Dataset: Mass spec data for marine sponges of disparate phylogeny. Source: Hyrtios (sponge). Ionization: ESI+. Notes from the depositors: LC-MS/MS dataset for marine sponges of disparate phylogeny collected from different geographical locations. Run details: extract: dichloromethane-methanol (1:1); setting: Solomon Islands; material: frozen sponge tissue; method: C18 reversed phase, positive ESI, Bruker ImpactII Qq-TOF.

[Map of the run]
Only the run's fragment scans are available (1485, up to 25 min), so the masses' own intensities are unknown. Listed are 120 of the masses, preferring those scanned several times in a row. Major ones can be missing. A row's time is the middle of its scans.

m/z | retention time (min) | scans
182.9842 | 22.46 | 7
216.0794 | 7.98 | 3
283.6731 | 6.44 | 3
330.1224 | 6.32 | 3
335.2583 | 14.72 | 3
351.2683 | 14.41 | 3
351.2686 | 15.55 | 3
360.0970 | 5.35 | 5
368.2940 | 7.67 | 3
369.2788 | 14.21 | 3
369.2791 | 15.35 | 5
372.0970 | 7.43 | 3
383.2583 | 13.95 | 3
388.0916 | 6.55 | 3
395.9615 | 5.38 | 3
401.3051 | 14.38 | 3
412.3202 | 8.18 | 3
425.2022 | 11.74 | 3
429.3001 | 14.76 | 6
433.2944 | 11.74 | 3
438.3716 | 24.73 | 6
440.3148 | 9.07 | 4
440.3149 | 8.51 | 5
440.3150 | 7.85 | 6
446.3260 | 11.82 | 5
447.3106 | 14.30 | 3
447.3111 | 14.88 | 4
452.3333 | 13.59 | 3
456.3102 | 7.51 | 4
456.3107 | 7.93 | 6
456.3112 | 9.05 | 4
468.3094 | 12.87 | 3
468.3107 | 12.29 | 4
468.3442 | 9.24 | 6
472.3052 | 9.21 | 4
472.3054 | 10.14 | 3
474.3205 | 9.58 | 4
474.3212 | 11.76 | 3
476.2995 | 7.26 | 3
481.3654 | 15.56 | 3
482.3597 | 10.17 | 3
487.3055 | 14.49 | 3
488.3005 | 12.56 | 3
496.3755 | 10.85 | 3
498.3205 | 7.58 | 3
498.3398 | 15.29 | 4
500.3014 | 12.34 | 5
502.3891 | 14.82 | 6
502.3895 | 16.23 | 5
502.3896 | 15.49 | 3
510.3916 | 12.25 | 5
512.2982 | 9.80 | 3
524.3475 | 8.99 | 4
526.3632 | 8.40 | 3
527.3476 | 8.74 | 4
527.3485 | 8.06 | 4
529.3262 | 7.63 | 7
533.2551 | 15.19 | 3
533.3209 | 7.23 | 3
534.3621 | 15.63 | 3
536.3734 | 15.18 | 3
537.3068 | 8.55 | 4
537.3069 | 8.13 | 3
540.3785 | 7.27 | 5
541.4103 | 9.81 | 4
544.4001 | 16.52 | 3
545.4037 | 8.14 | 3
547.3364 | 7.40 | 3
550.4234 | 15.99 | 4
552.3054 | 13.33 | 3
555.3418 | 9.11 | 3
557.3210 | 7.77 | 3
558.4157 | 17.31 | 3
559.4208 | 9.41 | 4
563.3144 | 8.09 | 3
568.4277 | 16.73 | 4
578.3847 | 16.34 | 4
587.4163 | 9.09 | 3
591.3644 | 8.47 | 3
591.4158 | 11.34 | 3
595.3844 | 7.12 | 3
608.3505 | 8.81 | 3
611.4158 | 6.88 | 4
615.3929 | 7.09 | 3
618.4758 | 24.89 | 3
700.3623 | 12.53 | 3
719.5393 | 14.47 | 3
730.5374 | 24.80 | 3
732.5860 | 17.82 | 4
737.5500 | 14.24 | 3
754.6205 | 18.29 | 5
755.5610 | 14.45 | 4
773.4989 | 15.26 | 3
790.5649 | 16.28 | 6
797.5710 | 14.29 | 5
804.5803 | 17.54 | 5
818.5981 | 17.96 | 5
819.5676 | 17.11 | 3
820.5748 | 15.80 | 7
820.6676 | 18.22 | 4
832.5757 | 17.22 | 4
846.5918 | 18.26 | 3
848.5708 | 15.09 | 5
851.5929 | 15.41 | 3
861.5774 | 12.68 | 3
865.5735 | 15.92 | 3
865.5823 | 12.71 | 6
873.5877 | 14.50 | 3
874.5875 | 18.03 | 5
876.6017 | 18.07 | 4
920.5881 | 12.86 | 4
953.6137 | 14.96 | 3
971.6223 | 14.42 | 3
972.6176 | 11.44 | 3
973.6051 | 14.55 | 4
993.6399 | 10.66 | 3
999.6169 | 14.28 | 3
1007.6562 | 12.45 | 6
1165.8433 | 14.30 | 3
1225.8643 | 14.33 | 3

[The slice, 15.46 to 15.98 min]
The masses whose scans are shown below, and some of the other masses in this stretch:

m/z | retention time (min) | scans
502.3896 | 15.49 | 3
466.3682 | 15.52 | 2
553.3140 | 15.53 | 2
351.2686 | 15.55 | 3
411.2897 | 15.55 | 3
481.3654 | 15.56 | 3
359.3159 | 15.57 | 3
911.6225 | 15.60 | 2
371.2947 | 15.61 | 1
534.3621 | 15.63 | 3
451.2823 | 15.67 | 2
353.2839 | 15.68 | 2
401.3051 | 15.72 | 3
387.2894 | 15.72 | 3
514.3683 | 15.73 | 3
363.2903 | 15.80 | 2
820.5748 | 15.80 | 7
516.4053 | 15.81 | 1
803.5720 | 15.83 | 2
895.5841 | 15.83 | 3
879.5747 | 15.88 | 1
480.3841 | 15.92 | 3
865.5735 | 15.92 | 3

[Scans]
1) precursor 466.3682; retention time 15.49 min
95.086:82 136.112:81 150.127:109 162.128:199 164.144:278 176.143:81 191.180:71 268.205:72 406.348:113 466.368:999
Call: Likely formula C31H47NO2 ([M+H]+, ion C31H48NO2+).
Chance of each structure for C31H47NO2 [M+H]+:
  CC(=O)OC1CC2C3(C)CCCC(C)(C)C3CCC2(C)C2C=Cc3cn(CC(C)C)cc3C12C 0.21
  C=C(C)C1CCC2(C)C(CC=C3C4CC(C)(C)CCC4(C(=O)OC)CCC32C)C1(C)CCC#N 0.04
  CC1(C)CCC2(C)CCC3(C)C(C(=O)CC4C5(C)Cc6cnoc6C(C)(C)C5CCC43C)C2C1 0.04
  not listed 0.71
Annotated peaks:
  466.368 = C31H48NO2+ precursor
  406.348 = C29H44N+
  268.205 = C19H26N+
  176.143 = C12H18N+
  164.144 = C11H18N+
  162.128 = C11H16N+
  150.127 = C10H16N+
  136.112 = C9H14N+
  95.086 = C7H11+

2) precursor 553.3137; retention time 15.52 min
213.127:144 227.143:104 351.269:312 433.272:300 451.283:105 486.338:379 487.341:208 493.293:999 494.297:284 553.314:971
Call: [M+Na]+ of C31H46O7; a weak lead is Heteronemin acetate, CC(=O)OC1CC2C3(C)CCC4C(C)(C)CCCC4(C)C3CC(OC(C)=O)C2(C)C2C1=COC2OC(C)=O or something close to it.
Annotated peaks:
  553.314 = C31H46NaO7+ precursor
  351.269 = C25H35O+
  227.143 = C16H19O+
  213.127 = C15H17O+

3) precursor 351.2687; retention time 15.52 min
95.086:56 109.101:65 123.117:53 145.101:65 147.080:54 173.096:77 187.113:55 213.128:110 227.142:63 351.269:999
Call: Ion formula C25H35O+; adduct and structure open.
Annotated peaks:
  351.269 = C25H35O+ precursor
  227.142 = C16H19O+
  213.128 = C15H17O+
  187.113 = C13H15O+
  173.096 = C12H13O+
  147.080 = C10H11O+
  145.101 = C11H13+
  123.117 = C9H15+
  109.101 = C8H13+
  95.086 = C7H11+

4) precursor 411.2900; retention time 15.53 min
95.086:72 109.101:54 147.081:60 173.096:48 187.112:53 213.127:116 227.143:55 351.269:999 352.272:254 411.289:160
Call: Ion formula C27H39O3+; adduct and structure open.
Annotated peaks:
  411.289 = C27H39O3+ precursor
  351.269 = C25H35O+
  227.143 = C16H19O+
  213.127 = C15H17O+
  187.112 = C13H15O+
  173.096 = C12H13O+
  147.081 = C10H11O+
  109.101 = C8H13+
  95.086 = C7H11+

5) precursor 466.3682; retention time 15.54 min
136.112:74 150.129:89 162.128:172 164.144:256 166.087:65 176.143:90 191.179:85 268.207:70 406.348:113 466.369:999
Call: Likely formula C31H47NO2 ([M+H]+, ion C31H48NO2+).
Chance of each structure for C31H47NO2 [M+H]+:
  CC(=O)OC1CC2C3(C)CCCC(C)(C)C3CCC2(C)C2C=Cc3cn(CC(C)C)cc3C12C 0.22
  C=C(C)C1CCC2(C)C(CC=C3C4CC(C)(C)CCC4(C(=O)OC)CCC32C)C1(C)CCC#N 0.04
  CC1(C)CCC2(C)CCC3(C)C(C(=O)CC4C5(C)Cc6cnoc6C(C)(C)C5CCC43C)C2C1 0.04
  not listed 0.70
Annotated peaks:
  466.369 = C31H48NO2+ precursor
  406.348 = C29H44N+
  268.207 = C19H26N+
  176.143 = C12H18N+
  166.087 = C9H12NO2+
  164.144 = C11H18N+
  162.128 = C11H16N+
  150.129 = C10H16N+
  136.112 = C9H14N+

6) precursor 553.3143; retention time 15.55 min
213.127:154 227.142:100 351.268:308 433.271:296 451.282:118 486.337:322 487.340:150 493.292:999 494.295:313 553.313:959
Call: Ion formula C31H46NaO7+; adduct and structure open.
Annotated peaks:
  553.313 = C31H46NaO7+ precursor
  493.292 = C29H42NaO5+
  227.142 = C16H19O+
  213.127 = C15H17O+

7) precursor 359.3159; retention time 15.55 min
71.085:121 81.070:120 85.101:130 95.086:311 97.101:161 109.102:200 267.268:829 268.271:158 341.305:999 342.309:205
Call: Level 3: C21H42O4 | [M+H]+ | MG 18:0 or isomer.
Annotated peaks:
  341.305 = C21H41O3+
  267.268 = C18H35O+
  109.102 = C8H13+
  97.101 = C7H13+
  95.086 = C7H11+
  85.101 = C6H13+
  81.070 = C6H9+
  71.085 = C5H11+

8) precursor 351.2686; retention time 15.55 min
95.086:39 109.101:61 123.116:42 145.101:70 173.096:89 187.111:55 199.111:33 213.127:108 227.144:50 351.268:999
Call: Ion formula C25H35O+; adduct and structure open.
Annotated peaks:
  351.268 = C25H35O+ precursor
  227.144 = C16H19O+
  213.127 = C15H17O+
  199.111 = C14H15O+
  187.111 = C13H15O+
  173.096 = C12H13O+
  145.101 = C11H13+
  123.116 = C9H15+
  109.101 = C8H13+
  95.086 = C7H11+

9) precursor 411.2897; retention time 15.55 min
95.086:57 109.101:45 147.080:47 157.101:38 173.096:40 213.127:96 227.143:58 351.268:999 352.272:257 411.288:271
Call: Ion formula C27H39O3+; adduct and structure open.
Annotated peaks:
  411.288 = C27H39O3+ precursor
  351.268 = C25H35O+
  227.143 = C16H19O+
  213.127 = C15H17O+
  173.096 = C12H13O+
  147.080 = C10H11O+
  109.101 = C8H13+
  95.086 = C7H11+

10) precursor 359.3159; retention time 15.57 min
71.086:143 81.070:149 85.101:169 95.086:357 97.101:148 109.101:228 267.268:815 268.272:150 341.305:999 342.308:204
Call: Level 3: C21H42O4 | [M+H]+ | MG 18:0 or isomer. Branching and the place of the chain on the backbone are not determined.
Annotated peaks:
  341.305 = C21H41O3+
  267.268 = C18H35O+
  109.101 = C8H13+
  97.101 = C7H13+
  95.086 = C7H11+
  85.101 = C6H13+
  81.070 = C6H9+
  71.086 = C5H11+

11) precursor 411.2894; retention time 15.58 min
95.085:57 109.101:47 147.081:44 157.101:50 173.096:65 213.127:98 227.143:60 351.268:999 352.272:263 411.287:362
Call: Ion formula C27H39O3+; adduct and structure open.
Annotated peaks:
  411.287 = C27H39O3+ precursor
  351.268 = C25H35O+
  227.143 = C16H19O+
  213.127 = C15H17O+
  173.096 = C12H13O+
  157.101 = C12H13+
  147.081 = C10H11O+
  109.101 = C8H13+
  95.085 = C7H11+

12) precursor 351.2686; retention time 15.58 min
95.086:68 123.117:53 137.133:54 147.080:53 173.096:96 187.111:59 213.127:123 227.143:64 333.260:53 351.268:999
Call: Ion formula C25H35O+; adduct and structure open.
Annotated peaks:
  351.268 = C25H35O+ precursor
  333.260 = C25H33+
  227.143 = C16H19O+
  213.127 = C15H17O+
  187.111 = C13H15O+
  173.096 = C12H13O+
  147.080 = C10H11O+
  137.133 = C10H17+
  123.117 = C9H15+
  95.086 = C7H11+

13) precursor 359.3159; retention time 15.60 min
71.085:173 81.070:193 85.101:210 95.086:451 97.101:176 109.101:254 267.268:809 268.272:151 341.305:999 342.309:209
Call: Level 3: C21H42O4 | [M+H]+ | MG 18:0 or isomer.
Annotated peaks:
  341.305 = C21H41O3+
  267.268 = C18H35O+
  109.101 = C8H13+
  97.101 = C7H13+
  95.086 = C7H11+
  85.101 = C6H13+
  81.070 = C6H9+
  71.085 = C5H11+

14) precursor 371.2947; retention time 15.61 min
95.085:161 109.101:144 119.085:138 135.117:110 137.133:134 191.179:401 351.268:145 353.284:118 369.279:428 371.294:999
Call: Ion formula C25H39O2+; adduct and structure open.
Annotated peaks:
  371.294 = C25H39O2+ precursor
  353.284 = C25H37O+
  137.133 = C10H17+
  135.117 = C10H15+
  119.085 = C9H11+
  109.101 = C8H13+
  95.085 = C7H11+

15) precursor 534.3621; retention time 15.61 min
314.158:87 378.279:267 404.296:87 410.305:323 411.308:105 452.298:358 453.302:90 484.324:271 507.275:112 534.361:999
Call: Not annotated.

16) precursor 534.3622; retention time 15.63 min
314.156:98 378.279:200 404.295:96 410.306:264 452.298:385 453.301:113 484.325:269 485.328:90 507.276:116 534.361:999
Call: Tentative formulas, best first: C31H52NO4S+, score 0.10.

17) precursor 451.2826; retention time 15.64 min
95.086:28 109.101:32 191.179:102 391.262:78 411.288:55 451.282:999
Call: Likely formula C27H40O4 ([M+Na]+, ion C27H40NaO4+).
Chance of each structure for C27H40O4 [M+Na]+:
  CC(=O)OC1CC2C3(C)CCCC(C)(C)C3CCC2(C)C2CC=C(C=O)C(C=O)C12C 0.41
  Suberitenone C, CC(=O)OC1CC2(C)CC(C3CC(=O)C(C)=CC3O)=CCC2C2(C)CCCC(C)(C)C12 0.11
  not listed 0.48
Annotated peaks:
  451.282 = C27H40NaO4+ precursor
  109.101 = C8H13+
  95.086 = C7H11+

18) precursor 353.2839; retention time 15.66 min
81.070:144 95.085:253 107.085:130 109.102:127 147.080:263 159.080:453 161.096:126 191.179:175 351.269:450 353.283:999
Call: Ion formula C25H37O+; adduct and structure open.
Annotated peaks:
  353.283 = C25H37O+ precursor
  161.096 = C11H13O+
  159.080 = C11H11O+
  147.080 = C10H11O+
  109.102 = C8H13+
  107.085 = C8H11+
  95.085 = C7H11+
  81.070 = C6H9+

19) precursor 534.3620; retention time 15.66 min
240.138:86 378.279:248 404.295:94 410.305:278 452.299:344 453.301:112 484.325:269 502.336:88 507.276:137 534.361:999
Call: Mass differences fit CH4O to 502.336. Tentative formulas, best first: C31H52NO4S+, score 0.11.

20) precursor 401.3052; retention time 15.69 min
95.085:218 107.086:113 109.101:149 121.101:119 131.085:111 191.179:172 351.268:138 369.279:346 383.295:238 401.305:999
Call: Likely formula C26H40O3 ([M+H]+, ion C26H41O3+).
Annotated peaks:
  401.305 = C26H41O3+ precursor
  383.295 = C26H39O2+
  369.279 = C25H37O2+
  351.268 = C25H35O+
  131.085 = C10H11+
  121.101 = C9H13+
  109.101 = C8H13+
  107.086 = C8H11+
  95.085 = C7H11+

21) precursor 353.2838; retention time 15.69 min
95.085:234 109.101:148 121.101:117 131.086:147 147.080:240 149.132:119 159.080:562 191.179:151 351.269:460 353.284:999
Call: Ion formula C25H37O+; adduct and structure open.
Annotated peaks:
  353.284 = C25H37O+ precursor
  159.080 = C11H11O+
  149.132 = C11H17+
  147.080 = C10H11O+
  131.086 = C10H11+
  121.101 = C9H13+
  109.101 = C8H13+
  95.085 = C7H11+

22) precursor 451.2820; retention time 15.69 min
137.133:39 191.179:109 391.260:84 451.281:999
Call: Tentatively CC(=O)OC1CC2C3(C)CCCC(C)(C)C3CCC2(C)C2CC=C(C=O)C(C=O)C12C (C27H40O4, [M+Na]+).
Chance of each structure for C27H40O4 [M+Na]+:
  CC(=O)OC1CC2C3(C)CCCC(C)(C)C3CCC2(C)C2CC=C(C=O)C(C=O)C12C 0.56
  CC(=O)OC1CC2C3(C)CCCC(C)(C)C3CCC2(C)C2CC=C3C(=O)OCC3C12C 0.04
  not listed 0.40
Annotated peaks:
  451.281 = C27H40NaO4+ precursor
  391.260 = C25H36NaO2+
  137.133 = C10H17+

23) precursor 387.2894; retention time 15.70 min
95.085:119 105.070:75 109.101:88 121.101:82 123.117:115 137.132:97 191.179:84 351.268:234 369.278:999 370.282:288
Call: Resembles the [M+H-H2O]+ spectrum of Prostaglandin A1 (CCCCCC(O)C=CC1C=CC(=O)C1CCCCCCC(=O)O, m/z 319.2268); the precursor differs by +C5H8. That gives C25H39O3+. Treat the relationship as a lead only.
Annotated peaks:
  369.278 = C25H37O2+
  351.268 = C25H35O+
  137.132 = C10H17+
  123.117 = C9H15+
  109.101 = C8H13+
  105.070 = C8H9+
  95.085 = C7H11+

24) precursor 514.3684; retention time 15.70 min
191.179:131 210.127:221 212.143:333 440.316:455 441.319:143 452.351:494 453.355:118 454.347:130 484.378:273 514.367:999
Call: Likely formula C35H47NO2 ([M+H]+, ion C35H48NO2+).

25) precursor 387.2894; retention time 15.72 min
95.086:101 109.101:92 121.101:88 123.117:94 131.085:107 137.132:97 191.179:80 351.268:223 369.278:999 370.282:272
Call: Ion formula C25H39O3+; adduct and structure open.
Annotated peaks:
  369.278 = C25H37O2+
  351.268 = C25H35O+
  137.132 = C10H17+
  131.085 = C10H11+
  123.117 = C9H15+
  121.101 = C9H13+
  109.101 = C8H13+
  95.086 = C7H11+

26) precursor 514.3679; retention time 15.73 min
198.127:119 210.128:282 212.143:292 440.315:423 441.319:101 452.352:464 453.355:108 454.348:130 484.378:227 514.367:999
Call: Likely formula C35H47NO2 ([M+H]+, ion C35H48NO2+).

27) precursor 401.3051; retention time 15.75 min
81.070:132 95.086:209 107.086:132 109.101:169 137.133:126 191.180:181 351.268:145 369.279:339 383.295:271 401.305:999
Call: Likely formula C26H40O3 ([M+H]+, ion C26H41O3+).
Annotated peaks:
  401.305 = C26H41O3+ precursor
  383.295 = C26H39O2+
  369.279 = C25H37O2+
  351.268 = C25H35O+
  137.133 = C10H17+
  109.101 = C8H13+
  107.086 = C8H11+
  95.086 = C7H11+
  81.070 = C6H9+

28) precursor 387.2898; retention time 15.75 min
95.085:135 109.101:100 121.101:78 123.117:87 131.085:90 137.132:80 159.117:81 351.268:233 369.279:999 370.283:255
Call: Level 3: related to the [M+H]+ ion of 3-hydroxy-5-cholestenoic acid, CC(CCCC(C)C1CCC2C3CC=C4CC(O)CCC4(C)C3CCC12C)C(=O)O, with -C2H6 (-30.0470 Da). So [M+H]+ of C25H38O3. The scaffold is a hypothesis.
Annotated peaks:
  369.279 = C25H37O2+
  351.268 = C25H35O+
  159.117 = C12H15+
  131.085 = C10H11+
  123.117 = C9H15+
  121.101 = C9H13+
  109.101 = C8H13+
  95.085 = C7H11+

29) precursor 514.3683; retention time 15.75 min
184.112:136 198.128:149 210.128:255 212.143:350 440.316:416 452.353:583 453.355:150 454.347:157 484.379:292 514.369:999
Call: Likely formula C35H47NO2 ([M+H]+, ion C35H48NO2+).

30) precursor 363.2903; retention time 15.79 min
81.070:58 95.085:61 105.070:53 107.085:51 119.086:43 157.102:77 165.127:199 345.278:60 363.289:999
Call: Precursor ion composition C23H39O3+; no structure assigned.
Annotated peaks:
  363.289 = C23H39O3+ precursor
  345.278 = C23H37O2+
  165.127 = C11H17O+
  157.102 = C12H13+
  119.086 = C9H11+
  107.085 = C8H11+
  105.070 = C8H9+
  95.085 = C7H11+
  81.070 = C6H9+

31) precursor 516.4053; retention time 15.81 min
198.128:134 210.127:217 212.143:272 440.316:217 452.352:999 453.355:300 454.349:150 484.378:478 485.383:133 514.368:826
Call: Best ion formula, uncertain: C32H54NO4+.
Annotated peaks:
  484.378 = C31H50NO3+
  452.352 = C30H46NO2+
  212.143 = C15H18N+
  210.127 = C15H16N+
  198.128 = C14H16N+

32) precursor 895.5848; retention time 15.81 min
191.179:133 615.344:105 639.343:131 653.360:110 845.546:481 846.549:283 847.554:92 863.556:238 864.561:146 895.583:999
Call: Mass differences fit CH4O to 863.556.

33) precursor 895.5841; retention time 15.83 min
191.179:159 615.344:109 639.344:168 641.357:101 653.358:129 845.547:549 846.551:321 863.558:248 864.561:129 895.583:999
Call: Mass differences fit CH4O to 863.558.

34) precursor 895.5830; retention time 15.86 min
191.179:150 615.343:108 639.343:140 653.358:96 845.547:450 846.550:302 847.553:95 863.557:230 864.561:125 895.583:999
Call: Mass differences fit CH4O to 863.557.

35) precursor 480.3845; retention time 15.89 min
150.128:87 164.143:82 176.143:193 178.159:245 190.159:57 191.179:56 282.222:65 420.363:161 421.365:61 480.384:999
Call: [M+H]+ of C32H49NO2; a weak lead is CCC(C)Cn1cc2c(c1)C1(C)C(OC(C)=O)CC3C4(C)CCCC(C)(C)C4CCC3(C)C1C=C2 or something close to it. Class: Prenol lipids.
Chance of each structure for C32H49NO2 [M+H]+:
  CCC(C)Cn1cc2c(c1)C1(C)C(OC(C)=O)CC3C4(C)CCCC(C)(C)C4CCC3(C)C1C=C2 0.18
  CC(=O)OC1CCC2(C)C(CCC3(C)C2CC=C2C4CC(C)(C)CCC4(C#N)CCC23C)C1(C)C 0.04
  C=C(C)C1CCC2(C#N)CCC3(C)C(CCC4C5(C)CCC(OC(C)=O)C(C)(C)C5CCC43C)C12 0.03
  not listed 0.75
Annotated peaks:
  480.384 = C32H50NO2+ precursor
  420.363 = C30H46N+
  282.222 = C20H28N+
  190.159 = C13H20N+
  178.159 = C12H20N+
  176.143 = C12H18N+
  164.143 = C11H18N+
  150.128 = C10H16N+

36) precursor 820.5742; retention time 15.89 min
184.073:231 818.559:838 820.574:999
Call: Best ion formula, uncertain: C43H83NO11P+. Another ion of the same compound would help confirm this.

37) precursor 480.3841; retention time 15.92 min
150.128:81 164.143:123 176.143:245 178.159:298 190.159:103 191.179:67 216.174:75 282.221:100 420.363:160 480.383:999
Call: [M+H]+ of C32H49NO2; a weak lead is CCC(C)Cn1cc2c(c1)C1(C)C(OC(C)=O)CC3C4(C)CCCC(C)(C)C4CCC3(C)C1C=C2 or something close to it.
Chance of each structure for C32H49NO2 [M+H]+:
  CCC(C)Cn1cc2c(c1)C1(C)C(OC(C)=O)CC3C4(C)CCCC(C)(C)C4CCC3(C)C1C=C2 0.18
  CC(=O)OC1CCC2(C)C(CCC3(C)C2CC=C2C4CC(C)(C)CCC4(C#N)CCC23C)C1(C)C 0.04
  C=C(C)C1CCC2(C#N)CCC3(C)C(CCC4C5(C)CCC(OC(C)=O)C(C)(C)C5CCC43C)C12 0.03
  not listed 0.75
Annotated peaks:
  480.383 = C32H50NO2+ precursor
  420.363 = C30H46N+
  282.221 = C20H28N+
  216.174 = C15H22N+
  190.159 = C13H20N+
  178.159 = C12H20N+
  176.143 = C12H18N+
  164.143 = C11H18N+
  150.128 = C10H16N+

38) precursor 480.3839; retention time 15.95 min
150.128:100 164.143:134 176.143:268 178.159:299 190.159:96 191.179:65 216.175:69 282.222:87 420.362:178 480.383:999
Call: [M+H]+ of C32H49NO2; a weak lead is CCC(C)Cn1cc2c(c1)C1(C)C(OC(C)=O)CC3C4(C)CCCC(C)(C)C4CCC3(C)C1C=C2 or something close to it. Class: Prenol lipids.
Chance of each structure for C32H49NO2 [M+H]+:
  CCC(C)Cn1cc2c(c1)C1(C)C(OC(C)=O)CC3C4(C)CCCC(C)(C)C4CCC3(C)C1C=C2 0.18
  CC(=O)OC1CCC2(C)C(CCC3(C)C2CC=C2C4CC(C)(C)CCC4(C#N)CCC23C)C1(C)C 0.04
  C=C(C)C1CCC2(C#N)CCC3(C)C(CCC4C5(C)CCC(OC(C)=O)C(C)(C)C5CCC43C)C12 0.03
  not listed 0.75
Annotated peaks:
  480.383 = C32H50NO2+ precursor
  420.362 = C30H46N+
  282.222 = C20H28N+
  216.175 = C15H22N+
  190.159 = C13H20N+
  178.159 = C12H20N+
  176.143 = C12H18N+
  164.143 = C11H18N+
  150.128 = C10H16N+

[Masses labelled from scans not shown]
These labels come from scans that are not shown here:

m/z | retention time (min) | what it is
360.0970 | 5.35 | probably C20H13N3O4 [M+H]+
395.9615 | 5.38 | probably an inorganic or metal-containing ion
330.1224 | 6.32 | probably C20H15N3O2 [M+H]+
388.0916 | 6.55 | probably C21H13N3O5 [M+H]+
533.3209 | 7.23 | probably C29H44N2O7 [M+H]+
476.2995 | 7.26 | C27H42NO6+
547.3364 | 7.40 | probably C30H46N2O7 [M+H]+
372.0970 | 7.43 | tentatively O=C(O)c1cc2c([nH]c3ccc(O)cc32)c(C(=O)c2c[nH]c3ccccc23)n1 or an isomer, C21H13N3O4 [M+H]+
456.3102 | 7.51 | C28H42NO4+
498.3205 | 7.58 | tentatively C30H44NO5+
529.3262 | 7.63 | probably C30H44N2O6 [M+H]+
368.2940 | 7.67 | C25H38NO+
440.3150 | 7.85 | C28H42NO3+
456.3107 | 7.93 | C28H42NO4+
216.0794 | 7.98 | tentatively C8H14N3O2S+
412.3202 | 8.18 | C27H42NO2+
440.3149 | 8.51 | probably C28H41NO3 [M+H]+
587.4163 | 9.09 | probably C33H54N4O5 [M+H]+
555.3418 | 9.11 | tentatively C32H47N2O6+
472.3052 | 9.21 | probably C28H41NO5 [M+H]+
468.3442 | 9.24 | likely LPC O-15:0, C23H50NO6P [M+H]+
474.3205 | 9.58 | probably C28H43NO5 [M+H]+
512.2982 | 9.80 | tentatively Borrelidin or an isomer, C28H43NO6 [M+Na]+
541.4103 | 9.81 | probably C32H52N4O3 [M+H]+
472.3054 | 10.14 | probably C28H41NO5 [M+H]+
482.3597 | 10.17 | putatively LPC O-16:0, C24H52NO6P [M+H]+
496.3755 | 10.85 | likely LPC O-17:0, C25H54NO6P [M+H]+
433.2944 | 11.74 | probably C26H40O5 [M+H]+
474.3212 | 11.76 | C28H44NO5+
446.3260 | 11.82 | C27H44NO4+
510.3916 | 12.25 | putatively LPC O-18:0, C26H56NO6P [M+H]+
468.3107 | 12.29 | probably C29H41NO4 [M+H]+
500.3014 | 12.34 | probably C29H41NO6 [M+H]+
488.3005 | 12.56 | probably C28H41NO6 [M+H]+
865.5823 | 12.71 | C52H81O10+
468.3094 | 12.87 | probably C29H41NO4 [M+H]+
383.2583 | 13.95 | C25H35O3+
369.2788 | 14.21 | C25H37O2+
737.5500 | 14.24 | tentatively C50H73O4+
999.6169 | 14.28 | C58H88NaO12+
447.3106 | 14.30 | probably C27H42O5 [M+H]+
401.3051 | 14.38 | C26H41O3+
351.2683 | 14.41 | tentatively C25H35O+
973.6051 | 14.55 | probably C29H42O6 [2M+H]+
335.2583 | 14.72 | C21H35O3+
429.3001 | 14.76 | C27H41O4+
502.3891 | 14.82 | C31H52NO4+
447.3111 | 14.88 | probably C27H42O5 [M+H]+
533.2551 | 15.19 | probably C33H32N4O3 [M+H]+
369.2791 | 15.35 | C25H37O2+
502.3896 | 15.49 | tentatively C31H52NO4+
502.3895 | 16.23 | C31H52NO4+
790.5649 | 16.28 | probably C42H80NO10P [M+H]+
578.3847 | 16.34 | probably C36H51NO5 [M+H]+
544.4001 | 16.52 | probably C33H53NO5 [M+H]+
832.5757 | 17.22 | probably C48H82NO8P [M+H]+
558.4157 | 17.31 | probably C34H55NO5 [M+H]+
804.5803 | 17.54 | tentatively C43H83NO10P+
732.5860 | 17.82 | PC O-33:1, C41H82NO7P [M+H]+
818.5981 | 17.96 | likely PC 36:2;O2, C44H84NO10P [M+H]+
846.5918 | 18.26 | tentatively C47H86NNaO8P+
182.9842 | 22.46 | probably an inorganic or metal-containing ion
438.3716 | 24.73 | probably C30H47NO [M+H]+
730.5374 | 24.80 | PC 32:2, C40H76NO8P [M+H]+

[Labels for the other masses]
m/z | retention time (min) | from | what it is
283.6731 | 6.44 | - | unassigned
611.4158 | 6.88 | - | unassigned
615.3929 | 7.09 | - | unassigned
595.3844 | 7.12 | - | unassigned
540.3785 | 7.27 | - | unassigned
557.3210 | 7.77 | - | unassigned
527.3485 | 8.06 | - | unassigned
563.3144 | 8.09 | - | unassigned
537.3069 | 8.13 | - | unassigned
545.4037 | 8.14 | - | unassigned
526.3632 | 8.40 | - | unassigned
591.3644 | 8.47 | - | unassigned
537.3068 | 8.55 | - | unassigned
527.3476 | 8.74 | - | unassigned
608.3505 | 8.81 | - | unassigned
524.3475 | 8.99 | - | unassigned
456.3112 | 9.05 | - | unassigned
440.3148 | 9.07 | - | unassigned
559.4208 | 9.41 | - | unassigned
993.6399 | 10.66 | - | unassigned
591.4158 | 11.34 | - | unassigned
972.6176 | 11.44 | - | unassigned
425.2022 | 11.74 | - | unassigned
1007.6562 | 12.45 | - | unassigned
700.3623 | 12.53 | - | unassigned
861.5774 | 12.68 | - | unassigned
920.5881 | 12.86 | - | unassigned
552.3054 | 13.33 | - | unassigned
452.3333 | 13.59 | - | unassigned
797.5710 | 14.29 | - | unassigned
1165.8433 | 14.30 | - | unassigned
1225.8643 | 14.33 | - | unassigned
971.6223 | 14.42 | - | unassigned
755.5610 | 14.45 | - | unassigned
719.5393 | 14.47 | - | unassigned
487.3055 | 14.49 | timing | probably [M+H]+ of the molecule that gives 973.6051 (C29H42O6)
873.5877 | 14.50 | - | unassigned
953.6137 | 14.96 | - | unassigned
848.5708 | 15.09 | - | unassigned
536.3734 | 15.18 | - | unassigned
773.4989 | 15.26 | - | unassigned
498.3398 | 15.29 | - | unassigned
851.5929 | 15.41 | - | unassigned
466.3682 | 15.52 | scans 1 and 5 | probably C31H47NO2 [M+H]+
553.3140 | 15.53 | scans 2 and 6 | tentatively Heteronemin acetate or an isomer, C31H46O7 [M+Na]+
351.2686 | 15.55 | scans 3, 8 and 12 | C25H35O+
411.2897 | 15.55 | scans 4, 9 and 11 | C27H39O3+
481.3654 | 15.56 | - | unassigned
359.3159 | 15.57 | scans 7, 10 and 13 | tentatively MG 18:0 or an isomer, C21H42O4 [M+H]+
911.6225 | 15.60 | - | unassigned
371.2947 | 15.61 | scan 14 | C25H39O2+
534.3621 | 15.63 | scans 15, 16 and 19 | unassigned
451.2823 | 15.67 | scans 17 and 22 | tentatively CC(=O)OC1CC2C3(C)CCCC(C)(C)C3CCC2(C)C2CC=C(C=O)C(C=O)C12C, C27H40O4 [M+Na]+
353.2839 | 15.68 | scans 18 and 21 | C25H37O+
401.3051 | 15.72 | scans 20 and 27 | probably C26H40O3 [M+H]+
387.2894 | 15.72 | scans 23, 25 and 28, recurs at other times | probably C25H38O3 [M+H]+ (perhaps background, or a peak's tail)
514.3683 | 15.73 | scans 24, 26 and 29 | probably C35H47NO2 [M+H]+
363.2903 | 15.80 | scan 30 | C23H39O3+
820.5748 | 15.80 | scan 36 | tentatively C43H83NO11P+
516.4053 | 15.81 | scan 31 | tentatively C32H54NO4+
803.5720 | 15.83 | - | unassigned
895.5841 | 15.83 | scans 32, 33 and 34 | unassigned
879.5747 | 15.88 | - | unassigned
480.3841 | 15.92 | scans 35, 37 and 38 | tentatively CCC(C)Cn1cc2c(c1)C1(C)C(OC(C)=O)CC3C4(C)CCCC(C)(C)C4CCC3(C)C1C=C2 or an isomer, C32H49NO2 [M+H]+
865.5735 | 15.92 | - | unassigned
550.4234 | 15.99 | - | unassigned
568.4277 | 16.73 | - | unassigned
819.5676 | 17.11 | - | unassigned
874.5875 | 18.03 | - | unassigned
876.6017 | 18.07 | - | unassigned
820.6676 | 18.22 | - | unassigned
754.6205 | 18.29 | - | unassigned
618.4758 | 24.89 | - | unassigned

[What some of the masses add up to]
- At 14.55 min, 2 masses probably come from one molecule, C29H42O6: 973.6051 [2M+H]+ and 487.3055 [M+H]+.